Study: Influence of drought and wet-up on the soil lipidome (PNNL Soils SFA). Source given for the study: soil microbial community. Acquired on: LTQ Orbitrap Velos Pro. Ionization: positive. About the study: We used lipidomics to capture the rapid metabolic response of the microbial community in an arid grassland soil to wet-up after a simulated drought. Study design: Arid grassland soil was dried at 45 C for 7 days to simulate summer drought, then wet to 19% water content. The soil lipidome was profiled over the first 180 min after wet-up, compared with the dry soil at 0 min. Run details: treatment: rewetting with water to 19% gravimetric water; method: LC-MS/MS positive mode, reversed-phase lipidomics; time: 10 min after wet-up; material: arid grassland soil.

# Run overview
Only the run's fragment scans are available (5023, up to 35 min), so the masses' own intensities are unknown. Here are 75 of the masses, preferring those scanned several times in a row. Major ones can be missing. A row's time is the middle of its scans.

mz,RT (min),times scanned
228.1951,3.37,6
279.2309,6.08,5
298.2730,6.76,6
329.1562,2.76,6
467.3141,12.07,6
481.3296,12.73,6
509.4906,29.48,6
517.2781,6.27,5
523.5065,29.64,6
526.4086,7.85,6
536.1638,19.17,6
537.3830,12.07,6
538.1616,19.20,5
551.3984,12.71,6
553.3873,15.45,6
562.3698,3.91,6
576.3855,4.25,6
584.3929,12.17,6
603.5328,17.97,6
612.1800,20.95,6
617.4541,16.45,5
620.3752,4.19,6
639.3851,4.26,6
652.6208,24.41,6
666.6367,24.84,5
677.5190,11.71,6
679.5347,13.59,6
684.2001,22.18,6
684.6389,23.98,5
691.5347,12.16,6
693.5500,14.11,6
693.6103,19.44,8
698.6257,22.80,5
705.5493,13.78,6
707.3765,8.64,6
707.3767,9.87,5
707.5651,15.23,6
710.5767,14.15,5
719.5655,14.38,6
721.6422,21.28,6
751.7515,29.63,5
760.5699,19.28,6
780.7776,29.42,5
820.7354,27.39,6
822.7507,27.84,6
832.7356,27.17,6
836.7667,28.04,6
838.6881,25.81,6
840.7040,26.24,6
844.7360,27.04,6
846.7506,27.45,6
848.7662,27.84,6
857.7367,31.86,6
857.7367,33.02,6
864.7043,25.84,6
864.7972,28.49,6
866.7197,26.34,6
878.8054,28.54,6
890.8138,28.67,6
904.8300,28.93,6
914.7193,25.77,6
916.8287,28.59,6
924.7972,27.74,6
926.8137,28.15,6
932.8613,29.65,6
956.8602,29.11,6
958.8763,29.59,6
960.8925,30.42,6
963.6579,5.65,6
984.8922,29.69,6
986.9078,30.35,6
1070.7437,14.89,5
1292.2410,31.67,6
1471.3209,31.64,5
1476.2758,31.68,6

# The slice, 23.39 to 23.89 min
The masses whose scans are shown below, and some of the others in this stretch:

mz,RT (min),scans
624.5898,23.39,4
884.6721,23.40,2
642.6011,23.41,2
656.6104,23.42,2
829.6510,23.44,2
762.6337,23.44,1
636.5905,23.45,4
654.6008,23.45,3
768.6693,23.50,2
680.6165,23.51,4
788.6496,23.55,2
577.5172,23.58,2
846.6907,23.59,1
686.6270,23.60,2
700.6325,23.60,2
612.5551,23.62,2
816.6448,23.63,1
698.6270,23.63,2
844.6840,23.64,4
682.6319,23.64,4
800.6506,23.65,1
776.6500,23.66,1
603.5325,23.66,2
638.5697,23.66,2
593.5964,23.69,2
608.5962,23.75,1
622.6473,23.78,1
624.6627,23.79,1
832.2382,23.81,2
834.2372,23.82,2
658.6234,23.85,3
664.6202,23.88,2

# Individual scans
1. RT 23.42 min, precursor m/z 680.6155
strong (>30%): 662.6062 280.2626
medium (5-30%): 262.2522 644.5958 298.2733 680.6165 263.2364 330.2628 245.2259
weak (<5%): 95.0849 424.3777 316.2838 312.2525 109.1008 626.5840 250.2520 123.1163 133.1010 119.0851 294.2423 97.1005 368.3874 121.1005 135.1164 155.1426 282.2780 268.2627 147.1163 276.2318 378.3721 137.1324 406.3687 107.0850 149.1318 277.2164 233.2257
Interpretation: Likely formula C42H81NO5 ([M+H]+, ion C42H82NO5+). Class: Sphingolipids.
Peak formulas, by exact mass: 680.6165 precursor; 662.6062 C42H80NO4+ (loss of H2O); 644.5958 C42H78NO3+ (loss of 2 H2O); 330.2628 C18H36NO4+; 298.2733 C18H36NO2+; 280.2626 C18H34NO+; 263.2364 C18H31O+; 262.2522 C18H32N+; 245.2259 C18H29+; 95.0849 C7H11+

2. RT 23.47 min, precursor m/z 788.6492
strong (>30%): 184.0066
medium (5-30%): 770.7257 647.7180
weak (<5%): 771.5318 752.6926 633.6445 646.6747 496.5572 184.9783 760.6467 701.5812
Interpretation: Tentative composition C45H91NO7P+. This scan alone may not settle the call.

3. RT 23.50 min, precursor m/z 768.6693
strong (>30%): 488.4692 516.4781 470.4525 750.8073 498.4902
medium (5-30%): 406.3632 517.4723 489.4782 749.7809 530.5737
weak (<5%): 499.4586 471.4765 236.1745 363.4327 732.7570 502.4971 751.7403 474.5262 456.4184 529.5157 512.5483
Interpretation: The ion is C46H90NO7+. This scan alone may not settle the call.

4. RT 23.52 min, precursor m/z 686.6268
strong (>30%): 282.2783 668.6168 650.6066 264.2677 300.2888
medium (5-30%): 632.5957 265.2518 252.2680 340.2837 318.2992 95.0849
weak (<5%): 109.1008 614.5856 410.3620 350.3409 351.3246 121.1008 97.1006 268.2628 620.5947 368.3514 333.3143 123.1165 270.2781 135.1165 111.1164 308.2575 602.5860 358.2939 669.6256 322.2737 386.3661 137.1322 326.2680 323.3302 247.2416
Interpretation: Tentatively the lipid Cer 41:0;O5 (C41H83NO6, [M+H]+).
Peak formulas, by exact mass: 668.6168 C41H82NO5+ (loss of H2O); 650.6066 C41H80NO4+ (loss of 2 H2O); 632.5957 C41H78NO3+ (loss of 3 H2O); 614.5856 C41H76NO2+; 350.3409 C23H44NO+; 340.2837 C20H38NO3+; 318.2992 C18H40NO3+; 300.2888 C18H38NO2+; 282.2783 C18H36NO+; 265.2518 C18H33O+; 264.2677 C18H34N+; 252.2680 C17H34N+; 109.1008 C8H13+; 95.0849 C7H11+

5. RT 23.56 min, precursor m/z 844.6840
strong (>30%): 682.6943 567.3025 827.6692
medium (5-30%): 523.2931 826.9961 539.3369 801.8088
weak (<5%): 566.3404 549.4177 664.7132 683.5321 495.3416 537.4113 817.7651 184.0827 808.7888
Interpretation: Tentative composition C48H94NO10+.

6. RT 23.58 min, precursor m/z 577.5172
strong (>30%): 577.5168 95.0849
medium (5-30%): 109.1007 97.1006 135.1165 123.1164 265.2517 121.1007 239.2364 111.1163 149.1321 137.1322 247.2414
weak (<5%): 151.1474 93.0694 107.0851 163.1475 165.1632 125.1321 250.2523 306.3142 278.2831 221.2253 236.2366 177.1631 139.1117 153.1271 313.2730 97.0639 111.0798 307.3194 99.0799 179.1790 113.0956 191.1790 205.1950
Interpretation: The ion is C37H69O4+. Class: Glycerolipids.
Peak formulas, by exact mass: 577.5168 precursor; 265.2517 C18H33O+; 247.2414 C18H31+; 239.2364 C16H31O+; 221.2253 C16H29+; 177.1631 C13H21+; 165.1632 C12H21+; 163.1475 C12H19+; 153.1271 C10H17O+; 151.1474 C11H19+; 149.1321 C11H17+; 139.1117 C9H15O+; 137.1322 C10H17+; 135.1165 C10H15+; 125.1321 C9H17+; 123.1164 C9H15+; 121.1007 C9H13+; 111.1163 C8H15+; 109.1007 C8H13+; 107.0851 C8H11+; 97.1006 C7H13+; 95.0849 C7H11+; 93.0694 C7H9+

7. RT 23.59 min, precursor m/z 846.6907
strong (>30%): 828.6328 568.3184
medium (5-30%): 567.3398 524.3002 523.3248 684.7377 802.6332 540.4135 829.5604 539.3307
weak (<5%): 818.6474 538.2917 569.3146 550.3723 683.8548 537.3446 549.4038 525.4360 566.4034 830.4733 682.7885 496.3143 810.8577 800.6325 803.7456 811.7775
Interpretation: Tentative composition C48H94NO10+. What was isolated is the M+2 isotope of that ion.

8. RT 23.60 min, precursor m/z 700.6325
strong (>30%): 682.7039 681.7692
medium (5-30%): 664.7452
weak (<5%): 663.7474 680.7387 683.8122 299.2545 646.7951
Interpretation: The ion is C42H84NO6+. What was isolated is the M+2 isotope of that ion.

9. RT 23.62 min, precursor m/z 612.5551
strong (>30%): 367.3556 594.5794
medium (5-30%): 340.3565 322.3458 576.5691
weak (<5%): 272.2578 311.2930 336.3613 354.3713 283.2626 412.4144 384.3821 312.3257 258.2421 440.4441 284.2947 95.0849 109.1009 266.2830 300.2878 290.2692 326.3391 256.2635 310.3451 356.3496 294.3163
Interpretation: Likely inorganic or metal-containing ion. This scan alone may not settle the call.

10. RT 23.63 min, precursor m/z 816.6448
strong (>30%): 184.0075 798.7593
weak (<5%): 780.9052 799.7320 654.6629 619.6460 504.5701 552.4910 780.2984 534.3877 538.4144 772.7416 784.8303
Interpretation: Tentative composition C46H91NO8P+. This scan alone may not settle the call.

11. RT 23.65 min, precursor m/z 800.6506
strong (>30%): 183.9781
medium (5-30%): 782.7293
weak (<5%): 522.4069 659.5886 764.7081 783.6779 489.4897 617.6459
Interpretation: Tentative composition C46H91NO7P+.

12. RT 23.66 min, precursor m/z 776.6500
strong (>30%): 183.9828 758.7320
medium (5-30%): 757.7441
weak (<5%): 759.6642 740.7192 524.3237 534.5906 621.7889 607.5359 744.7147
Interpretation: Tentative composition C44H91NO7P+. This scan alone may not settle the call. Much of the strong signal is not assigned to this ion.

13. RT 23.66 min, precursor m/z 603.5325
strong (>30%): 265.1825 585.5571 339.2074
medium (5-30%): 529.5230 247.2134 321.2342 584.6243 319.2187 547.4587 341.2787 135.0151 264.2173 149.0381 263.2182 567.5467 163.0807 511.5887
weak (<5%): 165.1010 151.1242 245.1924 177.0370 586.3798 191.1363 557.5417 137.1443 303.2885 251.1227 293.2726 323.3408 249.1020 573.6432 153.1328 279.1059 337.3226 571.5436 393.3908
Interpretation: The ion is C39H71O4+. This scan alone may not settle the call.

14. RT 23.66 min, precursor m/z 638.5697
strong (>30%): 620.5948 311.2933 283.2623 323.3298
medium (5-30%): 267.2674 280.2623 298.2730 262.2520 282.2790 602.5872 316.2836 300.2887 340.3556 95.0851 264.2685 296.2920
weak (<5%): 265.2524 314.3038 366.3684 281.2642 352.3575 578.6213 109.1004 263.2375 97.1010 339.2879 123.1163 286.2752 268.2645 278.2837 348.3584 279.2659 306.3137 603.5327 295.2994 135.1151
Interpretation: Tentative composition C39H76NO5+.
Peak formulas, by exact mass: 340.3556 C22H46NO+; 323.3298 C22H43O+; 316.2836 C18H38NO3+; 314.3038 C19H40NO2+; 311.2933 C20H39O2+; 300.2887 C18H38NO2+; 298.2730 C18H36NO2+; 283.2623 C18H35O2+; 282.2790 C18H36NO+; 280.2623 C18H34NO+; 267.2674 C18H35O+; 265.2524 C18H33O+; 264.2685 C18H34N+; 262.2520 C18H32N+; 95.0851 C7H11+

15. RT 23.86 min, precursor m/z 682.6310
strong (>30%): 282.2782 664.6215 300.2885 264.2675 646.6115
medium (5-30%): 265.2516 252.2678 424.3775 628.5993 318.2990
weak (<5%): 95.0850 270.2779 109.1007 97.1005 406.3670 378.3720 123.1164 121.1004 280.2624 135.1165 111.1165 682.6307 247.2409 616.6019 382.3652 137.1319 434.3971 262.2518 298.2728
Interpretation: Tentatively the lipid Cer 42:1;O4 (C42H83NO5, [M+H]+).
Peak formulas, by exact mass: 682.6307 precursor; 664.6215 C42H82NO4+ (loss of H2O); 646.6115 C42H80NO3+ (loss of 2 H2O); 628.5993 C42H78NO2+ (loss of 3 H2O); 424.3775 C26H50NO3+; 318.2990 C18H40NO3+; 300.2885 C18H38NO2+; 282.2782 C18H36NO+; 265.2516 C18H33O+; 264.2675 C18H34N+; 252.2678 C17H34N+

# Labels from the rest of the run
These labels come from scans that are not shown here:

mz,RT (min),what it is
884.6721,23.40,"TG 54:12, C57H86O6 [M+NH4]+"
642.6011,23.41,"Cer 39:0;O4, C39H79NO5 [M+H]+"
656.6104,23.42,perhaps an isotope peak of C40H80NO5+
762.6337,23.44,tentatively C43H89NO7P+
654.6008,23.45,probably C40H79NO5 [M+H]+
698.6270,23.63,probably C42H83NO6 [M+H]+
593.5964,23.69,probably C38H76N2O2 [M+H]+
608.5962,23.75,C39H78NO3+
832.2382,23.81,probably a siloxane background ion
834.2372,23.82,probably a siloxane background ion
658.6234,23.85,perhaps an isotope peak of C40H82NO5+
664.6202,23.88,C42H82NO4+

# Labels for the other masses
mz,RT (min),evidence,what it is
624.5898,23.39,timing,probably [M+H-H2O]+ of the molecule that gives 642.6011 (Cer 39:0;O4)
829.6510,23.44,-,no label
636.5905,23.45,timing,probably [M+H-H2O]+ of the molecule that gives 654.6008 (C40H79NO5)
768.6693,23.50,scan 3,probably C46H90NO7+
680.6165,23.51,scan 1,probably C42H81NO5 [M+H]+
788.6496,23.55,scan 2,tentatively C45H91NO7P+
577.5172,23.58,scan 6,C37H69O4+
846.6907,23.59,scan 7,perhaps an isotope peak of C48H94NO10+
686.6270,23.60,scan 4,"tentatively Cer 41:0;O5, C41H83NO6 [M+H]+"
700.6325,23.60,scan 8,perhaps an isotope peak of C42H84NO6+
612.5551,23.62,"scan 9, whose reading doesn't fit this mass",no label
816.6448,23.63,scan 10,tentatively C46H91NO8P+
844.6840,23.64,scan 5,tentatively C48H94NO10+
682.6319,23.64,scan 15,"tentatively Cer 42:1;O4, C42H83NO5 [M+H]+"
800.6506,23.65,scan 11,tentatively C46H91NO7P+
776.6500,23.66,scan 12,tentatively C44H91NO7P+ (the spectrum may be mixed)
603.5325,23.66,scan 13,probably C39H71O4+
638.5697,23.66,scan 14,tentatively C39H76NO5+
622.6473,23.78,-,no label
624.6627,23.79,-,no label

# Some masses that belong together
- At 23.41 min, 2 masses probably come from one molecule, Cer 39:0;O4 (C39H79NO5): 642.6011 [M+H]+ and 624.5898 [M+H-H2O]+.
- At 23.45 min, 2 masses probably come from one molecule, C40H79NO5: 654.6008 [M+H]+ and 636.5905 [M+H-H2O]+.